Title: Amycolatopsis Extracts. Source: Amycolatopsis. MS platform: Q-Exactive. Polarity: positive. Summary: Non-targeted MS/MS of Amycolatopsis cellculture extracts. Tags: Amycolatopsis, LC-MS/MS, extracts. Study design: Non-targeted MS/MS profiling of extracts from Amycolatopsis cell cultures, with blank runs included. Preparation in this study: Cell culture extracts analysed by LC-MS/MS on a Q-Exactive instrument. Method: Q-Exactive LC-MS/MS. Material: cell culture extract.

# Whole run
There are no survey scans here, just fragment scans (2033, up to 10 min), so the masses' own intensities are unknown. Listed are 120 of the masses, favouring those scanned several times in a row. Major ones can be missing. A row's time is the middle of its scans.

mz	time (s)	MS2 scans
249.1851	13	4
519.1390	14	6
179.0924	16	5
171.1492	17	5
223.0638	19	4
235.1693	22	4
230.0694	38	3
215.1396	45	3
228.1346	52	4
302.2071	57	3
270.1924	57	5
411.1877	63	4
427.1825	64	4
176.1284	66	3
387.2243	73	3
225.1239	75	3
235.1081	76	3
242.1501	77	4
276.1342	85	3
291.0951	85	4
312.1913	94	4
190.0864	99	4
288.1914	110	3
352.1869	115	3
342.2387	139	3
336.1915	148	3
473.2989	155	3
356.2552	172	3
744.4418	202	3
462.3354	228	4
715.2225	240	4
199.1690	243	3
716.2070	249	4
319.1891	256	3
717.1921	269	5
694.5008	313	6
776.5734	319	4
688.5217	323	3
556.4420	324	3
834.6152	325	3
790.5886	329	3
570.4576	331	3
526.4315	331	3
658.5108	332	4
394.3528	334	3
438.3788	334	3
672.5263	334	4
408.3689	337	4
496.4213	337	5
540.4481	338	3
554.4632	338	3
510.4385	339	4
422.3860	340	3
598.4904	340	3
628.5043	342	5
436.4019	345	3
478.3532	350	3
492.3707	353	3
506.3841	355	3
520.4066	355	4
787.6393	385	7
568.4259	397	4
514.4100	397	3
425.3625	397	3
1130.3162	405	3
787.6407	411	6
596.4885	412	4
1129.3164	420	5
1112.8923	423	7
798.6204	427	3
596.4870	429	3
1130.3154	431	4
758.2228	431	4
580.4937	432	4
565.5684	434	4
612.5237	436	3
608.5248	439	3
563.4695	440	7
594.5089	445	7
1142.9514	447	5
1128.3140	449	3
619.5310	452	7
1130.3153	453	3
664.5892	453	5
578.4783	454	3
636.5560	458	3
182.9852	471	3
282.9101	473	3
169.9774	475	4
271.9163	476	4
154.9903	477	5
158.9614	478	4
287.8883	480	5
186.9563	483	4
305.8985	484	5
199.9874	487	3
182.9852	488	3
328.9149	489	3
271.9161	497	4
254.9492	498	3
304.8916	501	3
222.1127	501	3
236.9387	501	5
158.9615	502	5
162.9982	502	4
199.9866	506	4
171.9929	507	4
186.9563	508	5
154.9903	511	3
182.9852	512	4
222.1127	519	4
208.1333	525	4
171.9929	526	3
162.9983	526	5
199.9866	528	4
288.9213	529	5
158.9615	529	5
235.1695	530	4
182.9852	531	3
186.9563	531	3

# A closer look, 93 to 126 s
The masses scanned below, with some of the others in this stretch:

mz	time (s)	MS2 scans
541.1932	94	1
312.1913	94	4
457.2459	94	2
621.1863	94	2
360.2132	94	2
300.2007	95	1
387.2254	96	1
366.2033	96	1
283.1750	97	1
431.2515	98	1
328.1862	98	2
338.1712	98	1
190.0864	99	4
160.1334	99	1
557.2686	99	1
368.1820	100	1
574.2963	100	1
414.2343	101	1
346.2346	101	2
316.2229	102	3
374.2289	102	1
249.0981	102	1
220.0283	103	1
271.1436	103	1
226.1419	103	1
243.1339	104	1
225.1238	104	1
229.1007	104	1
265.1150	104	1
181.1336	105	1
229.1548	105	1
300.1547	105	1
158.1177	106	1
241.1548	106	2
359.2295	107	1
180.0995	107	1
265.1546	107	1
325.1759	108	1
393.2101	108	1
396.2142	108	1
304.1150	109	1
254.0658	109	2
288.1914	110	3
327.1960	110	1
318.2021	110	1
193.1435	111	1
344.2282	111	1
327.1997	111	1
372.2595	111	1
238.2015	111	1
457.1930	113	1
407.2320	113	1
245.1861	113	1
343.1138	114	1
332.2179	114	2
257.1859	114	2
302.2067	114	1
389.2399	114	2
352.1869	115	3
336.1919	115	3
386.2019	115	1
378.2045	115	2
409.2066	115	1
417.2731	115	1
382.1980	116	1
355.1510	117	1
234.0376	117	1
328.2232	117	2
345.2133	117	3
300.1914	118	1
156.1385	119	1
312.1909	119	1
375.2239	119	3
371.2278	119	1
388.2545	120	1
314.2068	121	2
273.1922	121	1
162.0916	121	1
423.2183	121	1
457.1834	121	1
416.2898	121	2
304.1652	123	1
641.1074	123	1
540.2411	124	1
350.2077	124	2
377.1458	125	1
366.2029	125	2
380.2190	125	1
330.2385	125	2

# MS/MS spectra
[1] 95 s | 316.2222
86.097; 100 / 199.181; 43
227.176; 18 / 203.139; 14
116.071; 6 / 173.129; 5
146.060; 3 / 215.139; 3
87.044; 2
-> Likely formula C15H29N3O4 ([M+H]+, ion C15H30N3O4+). This scan alone may not settle the call.
Peaks:
86.097: C5H12N+
116.071: C5H10NO2+
173.129: C8H17N2O2+
199.181: C11H23N2O+
203.139: C9H19N2O3+
227.176: C12H23N2O2+ loss of C3H7NO2

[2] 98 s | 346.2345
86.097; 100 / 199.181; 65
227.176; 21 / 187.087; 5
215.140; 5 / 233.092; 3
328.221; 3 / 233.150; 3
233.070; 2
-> Likely formula C16H31N3O5 ([M+H]+, ion C16H32N3O5+). Likely class: Polypeptides.
Peaks:
86.097: C5H12N+
187.087: C11H11N2O+
199.181: C11H23N2O+
215.140: C10H19N2O3+
227.176: C12H23N2O2+

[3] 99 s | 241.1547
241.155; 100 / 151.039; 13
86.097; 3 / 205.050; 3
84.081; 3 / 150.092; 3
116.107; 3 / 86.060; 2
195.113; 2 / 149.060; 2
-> Ion formula probably C12H21N2O3+.
Peaks:
84.081: C5H10N+
86.060: C4H8NO+
86.097: C5H12N+
116.107: C6H14NO+
149.060: C9H9O2+
150.092: C9H12NO+ loss of C3H9NO2
195.113: C10H15N2O2+ loss of C2H6O
241.155: precursor

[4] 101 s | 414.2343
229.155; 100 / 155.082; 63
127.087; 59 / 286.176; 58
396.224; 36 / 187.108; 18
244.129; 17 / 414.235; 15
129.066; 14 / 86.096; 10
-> Likely formula C18H31N5O6 ([M+H]+, ion C18H32N5O6+). Likely class: Polypeptides.
Peaks:
86.096: C5H12N+
127.087: C6H11N2O+
129.066: C5H9N2O2+
155.082: C7H11N2O2+
187.108: C8H15N2O3+
229.155: C11H21N2O3+
244.129: C10H18N3O4+
286.176: C13H24N3O4+
396.224: C18H30N5O5+ loss of H2O
414.235: precursor

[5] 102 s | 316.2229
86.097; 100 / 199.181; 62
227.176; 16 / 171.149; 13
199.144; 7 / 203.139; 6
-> Likely formula C15H29N3O4 ([M+H]+, ion C15H30N3O4+). Likely class: Polypeptides.
Chance of each structure for C15H29N3O4 [M+H]+:
Ile-Ile-Ala, CCC(C)C(N)C(=O)NC(C(=O)NC(C)C(=O)O)C(C)CC, p=0.09
Leu-Leu-Ala, CC(C)CC(N)C(=O)NC(CC(C)C)C(=O)NC(C)C(=O)O, p=0.06
Ile-Leu-Ala, CCC(C)C(N)C(=O)NC(CC(C)C)C(=O)NC(C)C(=O)O, p=0.06
Leu-Ile-Ala, CCC(C)C(NC(=O)C(N)CC(C)C)C(=O)NC(C)C(=O)O, p=0.05
not listed, p=0.74
Peaks:
86.097: C5H12N+
171.149: C9H19N2O+
199.144: C10H19N2O2+
199.181: C11H23N2O+
203.139: C9H19N2O3+
227.176: C12H23N2O2+ loss of C3H7NO2

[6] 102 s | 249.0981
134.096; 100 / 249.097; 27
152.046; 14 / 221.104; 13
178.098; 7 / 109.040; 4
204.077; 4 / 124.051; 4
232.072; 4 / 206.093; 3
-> Likely formula C11H12N4O3 ([M+H]+, ion C11H13N4O3+).
Peaks:
109.040: C5H5N2O+
134.096: C9H12N+
152.046: C6H6N3O2+ loss of C5H7NO
178.098: C9H12N3O+ loss of C2HNO2
221.104: C10H13N4O2+ loss of CO
249.097: precursor

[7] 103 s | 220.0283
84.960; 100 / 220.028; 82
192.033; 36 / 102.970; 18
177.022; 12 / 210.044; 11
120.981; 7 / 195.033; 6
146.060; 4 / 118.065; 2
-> Probably not a sample metabolite as such: calcium adduct ion, CaC9H10NO3+.

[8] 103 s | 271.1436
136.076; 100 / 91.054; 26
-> Ion formula probably C16H19N2O2+.
Peaks:
91.054: C7H7+
136.076: C8H10NO+

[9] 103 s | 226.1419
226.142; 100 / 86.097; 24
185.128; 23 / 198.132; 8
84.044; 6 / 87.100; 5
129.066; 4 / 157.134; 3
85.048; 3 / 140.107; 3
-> Small ions: 157.134 C8H17N2O+, 86.097 C5H12N+, 84.044 C4H6NO+. Commonly read as 86.097 (leucine or isoleucine immonium), 84.044 (glutamate or glutamine fragment), though other structures fit. Formula: undetermined. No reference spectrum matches.

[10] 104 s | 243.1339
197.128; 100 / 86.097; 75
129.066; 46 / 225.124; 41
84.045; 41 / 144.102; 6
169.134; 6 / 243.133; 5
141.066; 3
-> Likely formula C11H18N2O4 ([M+H]+, ion C11H19N2O4+). Likely class: Carboxylic acids and derivatives.
Chance of each structure for C11H18N2O4 [M+H]+:
3-(5-butan-2-yl-3,6-dioxopiperazin-2-yl)propanoic acid, CCC(C)C1NC(=O)C(CCC(=O)O)NC1=O, p=0.07
PyroglutamylIsoleucine, CCC(C)C(NC(=O)C1CCC(=O)N1)C(=O)O, p=0.06
Pyroglutamylleucine, CC(C)CC(NC(=O)C1CCC(=O)N1)C(=O)O, p=0.05
not listed, p=0.82
Peaks:
84.045: C4H6NO+
86.097: C5H12N+
129.066: C5H9N2O2+
144.102: C7H14NO2+ loss of C4H5NO2
169.134: C9H17N2O+ loss of C2H2O3
197.128: C10H17N2O2+ loss of CH2O2
225.124: C11H17N2O3+ loss of H2O
243.133: precursor

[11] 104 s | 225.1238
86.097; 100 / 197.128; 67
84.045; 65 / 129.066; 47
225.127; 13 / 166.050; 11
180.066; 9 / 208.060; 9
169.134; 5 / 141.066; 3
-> Comes out with scan 10, and together they fit one molecule, C11H18N2O4, as [M+H]+ there and [M+H-H2O]+ here. That would make the ion C11H17N2O3+.
Chance of each structure:
Pyroglutamylleucine, CC(C)CC(NC(=O)C1CCC(=O)N1)C(=O)O as [M+H-H2O]+, p=0.14
CC(C)CC1NC(=O)C(CCC(=O)O)NC1=O as [M+H-H2O]+, p=0.13
CC(C)CC1NC(=O)C2CC(=O)CN2C1=O as [M+H]+ (in silico), p=0.03
not listed, p=0.70
Peaks:
84.045: C4H6NO+
86.097: C5H12N+
129.066: C5H9N2O2+ loss of C6H8O
166.050: C8H8NO3+ loss of C3H9N
169.134: C9H17N2O+ loss of C2O2
180.066: C9H10NO3+ loss of C2H7N
197.128: C10H17N2O2+ loss of CO

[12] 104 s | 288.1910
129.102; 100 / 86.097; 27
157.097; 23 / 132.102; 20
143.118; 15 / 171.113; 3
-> Likely formula C13H25N3O4 ([M+H]+, ion C13H26N3O4+). Likely class: Carboxylic acids and derivatives.
Chance of each structure for C13H25N3O4 [M+H]+:
Gly-Val-Leu, CC(C)CC(NC(=O)C(NC(=O)CN)C(C)C)C(=O)O, p=0.32
Gly-Val-Ile, CCC(C)C(NC(=O)C(NC(=O)CN)C(C)C)C(=O)O, p=0.07
not listed, p=0.61
Peaks:
86.097: C5H12N+
129.102: C6H13N2O+
132.102: C6H14NO2+
143.118: C7H15N2O+
157.097: C7H13N2O2+

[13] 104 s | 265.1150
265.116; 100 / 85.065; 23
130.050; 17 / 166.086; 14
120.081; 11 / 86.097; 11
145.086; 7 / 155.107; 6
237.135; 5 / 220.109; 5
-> Appears at about the same time as scan 10, and the two masses fit one molecule, C11H18N2O4, as [M+H]+ there and [M+Na]+ here. That would make the ion C11H18N2NaO4+.
Peaks:
85.065: C5H9O+
86.097: C5H12N+
120.081: C8H10N+
130.050: C5H8NO3+
145.086: C7H13O3+
155.107: C9H15O2+
166.086: C9H12NO2+ loss of C2H6NNaO2
265.116: precursor

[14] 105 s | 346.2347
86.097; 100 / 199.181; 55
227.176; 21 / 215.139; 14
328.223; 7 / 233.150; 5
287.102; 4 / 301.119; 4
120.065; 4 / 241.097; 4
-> Likely formula C16H31N3O5 ([M+H]+, ion C16H32N3O5+). Likely class: Polypeptides.
Peaks:
86.097: C5H12N+
199.181: C11H23N2O+
215.139: C10H19N2O3+
227.176: C12H23N2O2+
233.150: C10H21N2O4+
328.223: C16H30N3O4+ loss of H2O

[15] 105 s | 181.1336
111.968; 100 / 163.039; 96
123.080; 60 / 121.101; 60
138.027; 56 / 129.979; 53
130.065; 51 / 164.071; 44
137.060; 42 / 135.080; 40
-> Ion formula probably C10H17N2O+.

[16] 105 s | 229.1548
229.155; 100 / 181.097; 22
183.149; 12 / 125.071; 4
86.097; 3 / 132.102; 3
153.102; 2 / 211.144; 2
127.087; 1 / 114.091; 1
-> Likely formula C11H20N2O3 ([M+H]+, ion C11H21N2O3+). Likely class: Carboxylic acids and derivatives.
Peaks:
86.097: C5H12N+
125.071: C6H9N2O+
127.087: C6H11N2O+
132.102: C6H14NO2+ loss of C5H7NO
153.102: C8H13N2O+ loss of C3H8O2
181.097: C9H13N2O2+
183.149: C10H19N2O+ loss of CH2O2
211.144: C11H19N2O2+ loss of H2O
229.155: precursor

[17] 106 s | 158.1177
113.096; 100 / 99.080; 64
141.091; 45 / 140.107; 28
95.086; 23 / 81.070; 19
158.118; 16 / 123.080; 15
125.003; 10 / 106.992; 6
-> Likely formula C8H15NO2 ([M+H]+, ion C8H16NO2+).
Chance of each structure for C8H15NO2 [M+H]+:
7-oxooctanamide, CC(=O)CCCCCC(N)=O, p=0.06
CC(=O)CCC(C)CC(N)=O (in silico), p=0.05
not listed, p=0.89
Peaks:
81.070: C6H9+ loss of C2H7NO2
95.086: C7H11+ loss of CH5NO2
99.080: C6H11O+ loss of C2H5NO
113.096: C7H13O+ loss of CH3NO
123.080: C8H11O+ loss of H2O + NH3
140.107: C8H14NO+ loss of H2O
141.091: C8H13O2+ loss of NH3
158.118: precursor

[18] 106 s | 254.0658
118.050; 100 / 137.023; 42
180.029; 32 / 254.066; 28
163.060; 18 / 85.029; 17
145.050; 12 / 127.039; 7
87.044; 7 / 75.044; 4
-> Ion formula probably C11H12NO6+.
Peaks:
85.029: C4H5O2+
87.044: C4H7O2+
118.050: C4H8NO3+
127.039: C6H7O3+
137.023: C7H5O3+
145.050: C6H9O4+
180.029: C8H6NO4+ loss of C3H6O2
254.066: precursor

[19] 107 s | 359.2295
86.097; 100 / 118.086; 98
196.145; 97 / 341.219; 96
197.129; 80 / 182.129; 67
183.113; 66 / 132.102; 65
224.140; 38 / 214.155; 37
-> Likely formula C16H30N4O5 ([M+H]+, ion C16H31N4O5+). This scan alone may not settle the call.
Peaks:
86.097: C5H12N+
118.086: C5H12NO2+
132.102: C6H14NO2+
182.129: C9H16N3O+
183.113: C9H15N2O2+
196.145: C10H18N3O+
197.129: C10H17N2O2+
214.155: C10H20N3O2+
224.140: C11H18N3O2+
341.219: C16H29N4O4+ loss of H2O

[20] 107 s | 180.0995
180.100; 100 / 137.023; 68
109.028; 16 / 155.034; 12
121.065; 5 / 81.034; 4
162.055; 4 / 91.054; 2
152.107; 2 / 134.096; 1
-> Comes out with scan 17, and together they fit one molecule, C8H15NO2, as [M+H]+ there and [M+Na]+ here. That would make the ion C8H15NNaO2+.

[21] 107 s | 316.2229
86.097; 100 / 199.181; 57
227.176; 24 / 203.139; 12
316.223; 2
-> Likely formula C15H29N3O4 ([M+H]+, ion C15H30N3O4+). Likely class: Polypeptides.
Chance of each structure for C15H29N3O4 [M+H]+:
Ile-Ile-Ala, CCC(C)C(N)C(=O)NC(C(=O)NC(C)C(=O)O)C(C)CC, p=0.09
Leu-Leu-Ala, CC(C)CC(N)C(=O)NC(CC(C)C)C(=O)NC(C)C(=O)O, p=0.06
Ile-Leu-Ala, CCC(C)C(N)C(=O)NC(CC(C)C)C(=O)NC(C)C(=O)O, p=0.06
Leu-Ile-Ala, CCC(C)C(NC(=O)C(N)CC(C)C)C(=O)NC(C)C(=O)O, p=0.05
not listed, p=0.74
Peaks:
86.097: C5H12N+
199.181: C11H23N2O+
203.139: C9H19N2O3+
227.176: C12H23N2O2+ loss of C3H7NO2
316.223: precursor

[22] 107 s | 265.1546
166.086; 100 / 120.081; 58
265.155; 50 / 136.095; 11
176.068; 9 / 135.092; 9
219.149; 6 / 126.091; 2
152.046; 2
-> Likely formula C14H20N2O3 ([M+H]+, ion C14H21N2O3+). Likely class: Carboxylic acids and derivatives.
Peaks:
120.081: C8H10N+
135.092: C8H11N2+
166.086: C9H12NO2+ loss of C5H9NO
219.149: C13H19N2O+ loss of CH2O2
265.155: precursor

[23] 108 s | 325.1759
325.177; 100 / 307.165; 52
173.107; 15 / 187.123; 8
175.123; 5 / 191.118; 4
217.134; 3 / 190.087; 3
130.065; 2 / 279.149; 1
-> Likely formula C16H24N2O5 ([M+H]+, ion C16H25N2O5+).
Peaks:
130.065: C9H8N+
173.107: C11H13N2+
175.123: C11H15N2+
187.123: C12H15N2+
190.087: C11H12NO2+
191.118: C11H15N2O+
217.134: C13H17N2O+
307.165: C16H23N2O4+ loss of H2O
325.177: precursor

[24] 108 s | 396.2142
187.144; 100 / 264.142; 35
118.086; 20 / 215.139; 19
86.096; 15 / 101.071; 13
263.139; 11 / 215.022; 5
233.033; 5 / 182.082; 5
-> Likely formula C19H29N3O6 ([M+H]+, ion C19H30N3O6+). Likely class: Polypeptides.
Chance of each structure for C19H29N3O6 [M+H]+:
Thr-Ile-Tyr, CCC(C)C(NC(=O)C(N)C(C)O)C(=O)NC(Cc1ccc(O)cc1)C(=O)O, p=0.07
Thr-Leu-Tyr, CC(C)CC(NC(=O)C(N)C(C)O)C(=O)NC(Cc1ccc(O)cc1)C(=O)O, p=0.04
not listed, p=0.89
Peaks:
86.096: C5H12N+
101.071: C4H9N2O+
118.086: C5H12NO2+
182.082: C9H12NO3+
187.144: C9H19N2O2+
215.139: C10H19N2O3+
263.139: C14H19N2O3+

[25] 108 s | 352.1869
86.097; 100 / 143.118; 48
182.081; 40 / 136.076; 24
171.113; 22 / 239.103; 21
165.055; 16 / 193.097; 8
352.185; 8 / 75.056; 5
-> Likely formula C17H25N3O5 ([M+H]+, ion C17H26N3O5+). Likely class: Polypeptides.
Chance of each structure for C17H25N3O5 [M+H]+:
Leu-Gly-Tyr, CC(C)CC(N)C(=O)NCC(=O)NC(Cc1ccc(O)cc1)C(=O)O, p=0.51
Ile-Gly-Tyr, CCC(C)C(N)C(=O)NCC(=O)NC(Cc1ccc(O)cc1)C(=O)O, p=0.07
Gly-Leu-Tyr, CC(C)CC(NC(=O)CN)C(=O)NC(Cc1ccc(O)cc1)C(=O)O, p=0.04
not listed, p=0.38
Peaks:
75.056: C2H7N2O+
86.097: C5H12N+
136.076: C8H10NO+
143.118: C7H15N2O+
165.055: C9H9O3+
171.113: C8H15N2O2+
182.081: C9H12NO3+
193.097: C10H13N2O2+
239.103: C11H15N2O4+
352.185: precursor

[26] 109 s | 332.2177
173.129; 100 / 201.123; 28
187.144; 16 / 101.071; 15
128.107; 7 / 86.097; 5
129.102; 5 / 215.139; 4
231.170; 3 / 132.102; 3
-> Likely formula C15H29N3O5 ([M+H]+, ion C15H30N3O5+).
Chance of each structure for C15H29N3O5 [M+H]+:
Thr-Val-Leu, CC(C)CC(NC(=O)C(NC(=O)C(N)C(C)O)C(C)C)C(=O)O, p=0.21
Thr-Val-Ile, CCC(C)C(NC(=O)C(NC(=O)C(N)C(C)O)C(C)C)C(=O)O, p=0.09
not listed, p=0.70
Peaks:
86.097: C5H12N+
101.071: C4H9N2O+
128.107: C7H14NO+
129.102: C6H13N2O+
173.129: C8H17N2O2+
187.144: C9H19N2O2+
201.123: C9H17N2O3+
215.139: C10H19N2O3+

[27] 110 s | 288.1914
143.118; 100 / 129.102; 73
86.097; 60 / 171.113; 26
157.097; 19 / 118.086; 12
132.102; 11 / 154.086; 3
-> Likely formula C13H25N3O4 ([M+H]+, ion C13H26N3O4+).
Chance of each structure for C13H25N3O4 [M+H]+:
Gly-Ile-Val, CCC(C)C(NC(=O)CN)C(=O)NC(C(=O)O)C(C)C, p=0.23
Gly-Leu-Val, CC(C)CC(NC(=O)CN)C(=O)NC(C(=O)O)C(C)C, p=0.07
not listed, p=0.70
Peaks:
86.097: C5H12N+
118.086: C5H12NO2+
129.102: C6H13N2O+
132.102: C6H14NO2+
143.118: C7H15N2O+
157.097: C7H13N2O2+
171.113: C8H15N2O2+

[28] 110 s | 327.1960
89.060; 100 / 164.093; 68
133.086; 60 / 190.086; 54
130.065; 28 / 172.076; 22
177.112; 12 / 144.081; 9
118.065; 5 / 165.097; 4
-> Ion formula probably C21H27O3+. The call may need more than this one scan. Much of the strong signal is not assigned to this ion.

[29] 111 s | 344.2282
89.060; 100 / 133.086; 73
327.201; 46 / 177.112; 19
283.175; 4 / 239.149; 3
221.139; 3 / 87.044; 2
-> Best structure, with high confidence: heptaethylene glycol, OCCOCCOCCOCCOCCOCCOCCO (C14H30O8, [M+NH4]+).
Chance of each structure for C14H30O8 [M+NH4]+:
heptaethylene glycol, OCCOCCOCCOCCOCCOCCOCCO, p=0.96
not listed, p=0.04
Peaks:
89.060: C4H9O2+
133.086: C6H13O3+
177.112: C8H17O4+
327.201: C14H31O8+ loss of NH3

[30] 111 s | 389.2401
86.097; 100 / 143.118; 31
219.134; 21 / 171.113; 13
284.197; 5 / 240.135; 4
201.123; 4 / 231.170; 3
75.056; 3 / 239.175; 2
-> Likely formula C17H32N4O6 ([M+H]+, ion C17H33N4O6+). Likely class: Polypeptides.
Peaks:
86.097: C5H12N+
143.118: C7H15N2O+
171.113: C8H15N2O2+
219.134: C9H19N2O4+
240.135: C11H18N3O3+
284.197: C14H26N3O3+

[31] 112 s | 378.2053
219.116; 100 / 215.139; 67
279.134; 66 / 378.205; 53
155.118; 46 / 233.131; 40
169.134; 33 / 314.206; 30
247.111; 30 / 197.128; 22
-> Likely formula C16H31N3O5S ([M+H]+, ion C16H32N3O5S+).
Chance of each structure for C16H31N3O5S [M+H]+:
CCC(C)C(NC(=O)C(CCS(C)=O)NC(=O)C(N)C(C)C)C(=O)O (in silico), p=0.08
CC(C)CC(NC(=O)C(CCS(C)=O)NC(=O)C(N)C(C)C)C(=O)O (in silico), p=0.05
not listed, p=0.87
Peaks:
155.118: C8H15N2O+
169.134: C9H17N2O+
197.128: C10H17N2O2+
215.139: C10H19N2O3+
219.116: C9H19N2O2S+
233.131: C10H21N2O2S+
247.111: C10H19N2O3S+
314.206: C15H28N3O4+ loss of CH4OS
378.205: precursor

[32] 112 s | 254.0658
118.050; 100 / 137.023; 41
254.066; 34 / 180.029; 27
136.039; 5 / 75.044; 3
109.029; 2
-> Ion formula probably C11H12NO6+.
Peaks:
118.050: C4H8NO3+
136.039: C7H6NO2+
137.023: C7H5O3+
180.029: C8H6NO4+ loss of C3H6O2
254.066: precursor

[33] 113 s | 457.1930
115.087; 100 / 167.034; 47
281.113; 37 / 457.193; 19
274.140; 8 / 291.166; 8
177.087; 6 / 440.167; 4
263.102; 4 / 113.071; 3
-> Ion formula probably C20H33N4O4S2+. This ion alone may not settle the call.
Peaks:
115.087: C5H11N2O+
167.034: C8H7O4+
177.087: C6H13N2O4+
274.140: C12H24N3S2+
281.113: C14H21N2S2+
457.193: precursor

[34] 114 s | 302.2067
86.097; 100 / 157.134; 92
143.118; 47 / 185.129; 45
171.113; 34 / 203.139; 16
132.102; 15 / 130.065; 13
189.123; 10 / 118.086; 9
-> Likely formula C14H27N3O4 ([M+H]+, ion C14H28N3O4+).
Chance of each structure for C14H27N3O4 [M+H]+:
Ala-Val-Leu, CC(C)CC(NC(=O)C(NC(=O)C(C)N)C(C)C)C(=O)O, p=0.09
Ala-Val-Ile, CCC(C)C(NC(=O)C(NC(=O)C(C)N)C(C)C)C(=O)O, p=0.06
not listed, p=0.85
Peaks:
86.097: C5H12N+
118.086: C5H12NO2+
130.065: C9H8N+
132.102: C6H14NO2+
143.118: C7H15N2O+
157.134: C8H17N2O+
171.113: C8H15N2O2+
185.129: C9H17N2O2+
189.123: C8H17N2O3+
203.139: C9H19N2O3+ loss of C5H9NO

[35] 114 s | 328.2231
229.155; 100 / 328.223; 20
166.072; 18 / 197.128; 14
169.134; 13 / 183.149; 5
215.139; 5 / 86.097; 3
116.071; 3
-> [M+H]+ of C16H29N3O4; a weak lead is Diprotin B, CC(C)CC(NC(=O)C1CCCN1C(=O)C(N)C(C)C)C(=O)O or something close to it. Likely class: Carboxylic acids and derivatives.
Chance of each structure for C16H29N3O4 [M+H]+:
Diprotin B, CC(C)CC(NC(=O)C1CCCN1C(=O)C(N)C(C)C)C(=O)O, p=0.46
CCC(C)C(NC(=O)C1CCCN1C(=O)C(N)C(C)C)C(=O)O, p=0.31
not listed, p=0.23
Peaks:
169.134: C9H17N2O+
183.149: C10H19N2O+
197.128: C10H17N2O2+
215.139: C10H19N2O3+
229.155: C11H21N2O3+ loss of C5H9NO
328.223: precursor

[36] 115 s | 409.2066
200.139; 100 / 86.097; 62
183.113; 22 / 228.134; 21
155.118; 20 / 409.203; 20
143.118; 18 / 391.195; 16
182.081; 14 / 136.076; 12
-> [M+H]+ of C19H28N4O6; a weak lead is Asn-Leu-Tyr, CC(C)CC(NC(=O)C(N)CC(N)=O)C(=O)NC(Cc1ccc(O)cc1)C(=O)O or something close to it. Likely class: Polypeptides.
Chance of each structure for C19H28N4O6 [M+H]+:
Asn-Leu-Tyr, CC(C)CC(NC(=O)C(N)CC(N)=O)C(=O)NC(Cc1ccc(O)cc1)C(=O)O, p=0.09
Asn-Ile-Tyr, CCC(C)C(NC(=O)C(N)CC(N)=O)C(=O)NC(Cc1ccc(O)cc1)C(=O)O, p=0.07
not listed, p=0.84
Peaks:
86.097: C5H12N+
136.076: C8H10NO+
143.118: C7H15N2O+
155.118: C8H15N2O+
182.081: C9H12NO3+
183.113: C9H15N2O2+
200.139: C9H18N3O2+
228.134: C10H18N3O3+

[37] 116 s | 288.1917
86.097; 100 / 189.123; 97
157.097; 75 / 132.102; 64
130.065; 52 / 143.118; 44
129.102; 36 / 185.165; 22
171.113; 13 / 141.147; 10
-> Likely formula C13H25N3O4 ([M+H]+, ion C13H26N3O4+).
Chance of each structure for C13H25N3O4 [M+H]+:
Val-Gly-Ile, CCC(C)C(NC(=O)CNC(=O)C(N)C(C)C)C(=O)O, p=0.15
Val-Gly-Leu, CC(C)CC(NC(=O)CNC(=O)C(N)C(C)C)C(=O)O, p=0.04
not listed, p=0.81
Peaks:
86.097: C5H12N+
129.102: C6H13N2O+
130.065: C9H8N+
132.102: C6H14NO2+
143.118: C7H15N2O+
157.097: C7H13N2O2+
171.113: C8H15N2O2+
185.165: C10H21N2O+
189.123: C8H17N2O3+ loss of C5H9NO

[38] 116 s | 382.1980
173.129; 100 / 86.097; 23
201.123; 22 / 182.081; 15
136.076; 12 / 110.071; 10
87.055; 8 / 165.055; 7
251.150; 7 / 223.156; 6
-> Likely formula C18H27N3O6 ([M+H]+, ion C18H28N3O6+). Likely class: Polypeptides.
Peaks:
86.097: C5H12N+
87.055: C3H7N2O+
110.071: C5H8N3+
136.076: C8H10NO+
165.055: C9H9O3+
173.129: C8H17N2O2+
182.081: C9H12NO3+
201.123: C9H17N2O3+
251.150: C11H23O6+

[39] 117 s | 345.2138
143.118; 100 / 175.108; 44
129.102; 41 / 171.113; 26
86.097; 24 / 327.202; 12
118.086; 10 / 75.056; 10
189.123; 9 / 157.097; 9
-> Likely formula C15H28N4O5 ([M+H]+, ion C15H29N4O5+). Likely class: Polypeptides.
Chance of each structure for C15H28N4O5 [M+H]+:
CCC(C)C(NC(=O)CN)C(=O)NCC(=O)NC(C(=O)O)C(C)C (in silico), p=0.06
CC(C)CC(NC(=O)CN)C(=O)NCC(=O)NC(C(=O)O)C(C)C (in silico), p=0.06
not listed, p=0.88
Peaks:
75.056: C2H7N2O+
86.097: C5H12N+
118.086: C5H12NO2+
129.102: C6H13N2O+
143.118: C7H15N2O+
157.097: C7H13N2O2+
171.113: C8H15N2O2+
175.108: C7H15N2O3+
189.123: C8H17N2O3+
327.202: C15H27N4O4+ loss of H2O

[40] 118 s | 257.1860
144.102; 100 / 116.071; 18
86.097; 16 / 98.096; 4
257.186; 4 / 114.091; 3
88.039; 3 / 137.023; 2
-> Likely formula C13H24N2O3 ([M+H]+, ion C13H25N2O3+). Likely class: Carboxylic acids and derivatives.
Peaks:
86.097: C5H12N+
98.096: C6H12N+
116.071: C5H10NO2+
144.102: C7H14NO2+
257.186: precursor

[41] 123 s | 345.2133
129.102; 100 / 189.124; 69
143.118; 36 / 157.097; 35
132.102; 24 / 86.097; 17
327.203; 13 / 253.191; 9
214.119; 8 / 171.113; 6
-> Likely formula C15H28N4O5 ([M+H]+, ion C15H29N4O5+). Likely class: Polypeptides.
Peaks:
86.097: C5H12N+
129.102: C6H13N2O+
132.102: C6H14NO2+
143.118: C7H15N2O+
157.097: C7H13N2O2+
171.113: C8H15N2O2+
189.124: C8H17N2O3+
214.119: C9H16N3O3+
253.191: C14H25N2O2+ loss of CH4N2O3
327.203: C15H27N4O4+ loss of H2O

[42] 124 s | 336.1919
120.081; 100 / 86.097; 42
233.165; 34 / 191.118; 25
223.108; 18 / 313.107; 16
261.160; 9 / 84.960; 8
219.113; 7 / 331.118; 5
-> Likely formula C17H25N3O4 ([M+H]+, ion C17H26N3O4+). Likely class: Polypeptides.
Chance of each structure for C17H25N3O4 [M+H]+:
Ile-Phe-Gly, CCC(C)C(N)C(=O)NC(Cc1ccccc1)C(=O)NCC(=O)O, p=0.48
not listed, p=0.52
Peaks:
86.097: C5H12N+
120.081: C8H10N+
191.118: C11H15N2O+
219.113: C12H15N2O2+
223.108: C11H15N2O3+
233.165: C14H21N2O+
261.160: C15H21N2O2+ loss of C2H5NO2

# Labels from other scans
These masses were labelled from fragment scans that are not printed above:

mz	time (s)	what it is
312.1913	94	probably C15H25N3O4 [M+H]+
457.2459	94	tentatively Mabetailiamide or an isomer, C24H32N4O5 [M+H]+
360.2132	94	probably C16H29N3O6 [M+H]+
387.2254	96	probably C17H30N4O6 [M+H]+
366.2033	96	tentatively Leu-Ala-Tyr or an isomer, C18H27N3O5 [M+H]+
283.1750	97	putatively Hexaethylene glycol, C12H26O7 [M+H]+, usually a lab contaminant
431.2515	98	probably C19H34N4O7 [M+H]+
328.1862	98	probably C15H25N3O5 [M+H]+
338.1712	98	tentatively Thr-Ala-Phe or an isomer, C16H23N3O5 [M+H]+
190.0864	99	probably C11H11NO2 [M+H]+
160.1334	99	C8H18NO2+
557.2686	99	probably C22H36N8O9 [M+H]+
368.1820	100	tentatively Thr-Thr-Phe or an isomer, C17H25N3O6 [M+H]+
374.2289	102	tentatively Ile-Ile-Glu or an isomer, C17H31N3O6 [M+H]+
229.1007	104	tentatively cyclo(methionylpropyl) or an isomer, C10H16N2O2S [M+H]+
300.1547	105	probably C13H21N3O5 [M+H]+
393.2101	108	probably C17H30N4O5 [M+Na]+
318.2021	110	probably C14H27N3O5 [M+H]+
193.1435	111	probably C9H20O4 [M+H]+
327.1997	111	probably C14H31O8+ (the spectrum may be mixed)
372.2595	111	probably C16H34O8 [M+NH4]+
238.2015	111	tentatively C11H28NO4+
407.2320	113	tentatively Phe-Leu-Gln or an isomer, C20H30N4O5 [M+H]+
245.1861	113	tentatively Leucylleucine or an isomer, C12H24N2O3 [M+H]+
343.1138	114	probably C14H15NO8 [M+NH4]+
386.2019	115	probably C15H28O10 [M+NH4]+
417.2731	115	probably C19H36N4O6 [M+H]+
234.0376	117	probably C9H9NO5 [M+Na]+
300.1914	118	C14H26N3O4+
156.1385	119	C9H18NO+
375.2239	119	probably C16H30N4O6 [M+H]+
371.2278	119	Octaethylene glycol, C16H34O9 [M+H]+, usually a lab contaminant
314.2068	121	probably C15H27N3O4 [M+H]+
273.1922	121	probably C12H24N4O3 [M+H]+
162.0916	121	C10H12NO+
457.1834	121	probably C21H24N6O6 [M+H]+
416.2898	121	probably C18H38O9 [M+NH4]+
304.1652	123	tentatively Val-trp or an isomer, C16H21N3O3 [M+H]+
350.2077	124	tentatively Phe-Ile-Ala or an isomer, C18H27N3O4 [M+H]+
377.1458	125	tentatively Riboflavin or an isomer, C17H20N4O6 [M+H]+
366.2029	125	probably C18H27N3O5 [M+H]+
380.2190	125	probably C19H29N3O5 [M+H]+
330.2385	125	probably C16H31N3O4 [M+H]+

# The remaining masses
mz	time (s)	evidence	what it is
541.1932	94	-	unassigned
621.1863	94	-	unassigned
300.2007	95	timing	probably [M+NH4]+ of the molecule that gives 283.1750 (putatively Hexaethylene glycol), usually a lab contaminant
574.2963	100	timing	probably [M+NH4]+ of the molecule that gives 557.2686 (C22H36N8O9)
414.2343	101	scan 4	probably C18H31N5O6 [M+H]+
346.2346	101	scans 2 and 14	probably C16H31N3O5 [M+H]+
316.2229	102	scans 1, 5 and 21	probably C15H29N3O4 [M+H]+
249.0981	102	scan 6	probably C11H12N4O3 [M+H]+
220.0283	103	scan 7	probably a calcium adduct ion
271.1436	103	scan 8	tentatively C16H19N2O2+
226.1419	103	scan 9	unassigned
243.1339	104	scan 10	probably C11H18N2O4 [M+H]+
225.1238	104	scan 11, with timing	probably [M+H-H2O]+ of the molecule that gives 243.1339 (C11H18N2O4)
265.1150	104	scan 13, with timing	probably [M+Na]+ of the molecule that gives 243.1339 (C11H18N2O4)
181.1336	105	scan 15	tentatively C10H17N2O+
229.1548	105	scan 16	probably C11H20N2O3 [M+H]+
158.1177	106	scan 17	probably C8H15NO2 [M+H]+
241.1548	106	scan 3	tentatively C12H21N2O3+
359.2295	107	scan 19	probably C16H30N4O5 [M+H]+
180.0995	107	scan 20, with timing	probably [M+Na]+ of the molecule that gives 158.1177 (C8H15NO2)
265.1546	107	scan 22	probably C14H20N2O3 [M+H]+
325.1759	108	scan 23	probably C16H24N2O5 [M+H]+
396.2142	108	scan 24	probably C19H29N3O6 [M+H]+
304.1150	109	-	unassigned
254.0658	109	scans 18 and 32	tentatively C11H12NO6+
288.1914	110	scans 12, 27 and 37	probably C13H25N3O4 [M+H]+
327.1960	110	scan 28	tentatively C21H27O3+ (the spectrum may be mixed)
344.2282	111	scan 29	heptaethylene glycol, C14H30O8 [M+NH4]+, usually a lab contaminant
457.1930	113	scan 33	tentatively C20H33N4O4S2+
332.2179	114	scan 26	probably C15H29N3O5 [M+H]+
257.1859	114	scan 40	probably C13H24N2O3 [M+H]+
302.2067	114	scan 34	probably C14H27N3O4 [M+H]+
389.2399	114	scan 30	probably C17H32N4O6 [M+H]+
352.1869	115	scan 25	probably C17H25N3O5 [M+H]+
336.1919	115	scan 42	probably C17H25N3O4 [M+H]+
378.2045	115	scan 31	probably C16H31N3O5S [M+H]+
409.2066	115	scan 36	tentatively Asn-Leu-Tyr or an isomer, C19H28N4O6 [M+H]+
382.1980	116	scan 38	probably C18H27N3O6 [M+H]+
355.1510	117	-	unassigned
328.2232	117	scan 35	tentatively Diprotin B or an isomer, C16H29N3O4 [M+H]+
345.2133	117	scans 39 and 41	probably C15H28N4O5 [M+H]+
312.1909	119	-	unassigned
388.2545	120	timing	probably [M+NH4]+ of the molecule that gives 371.2278 (Octaethylene glycol), usually a lab contaminant
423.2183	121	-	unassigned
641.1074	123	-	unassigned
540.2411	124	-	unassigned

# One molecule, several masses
- At 97 s, 2 masses probably come from one molecule, putatively Hexaethylene glycol (C12H26O7), usually a lab contaminant: 283.1750 [M+H]+ and 300.2007 [M+NH4]+.
- At 99 s, 2 masses probably come from one molecule, C22H36N8O9: 557.2686 [M+H]+ and 574.2963 [M+NH4]+.
- At 104 s, 3 masses probably come from one molecule, C11H18N2O4: 243.1339 [M+H]+, 265.1150 [M+Na]+ and 225.1238 [M+H-H2O]+.
- At 106 s, 2 masses probably come from one molecule, C8H15NO2: 158.1177 [M+H]+ and 180.0995 [M+Na]+.
- At 119 s, 2 masses probably come from one molecule, Octaethylene glycol (C16H34O9), usually a lab contaminant: 371.2278 [M+H]+ and 388.2545 [M+NH4]+.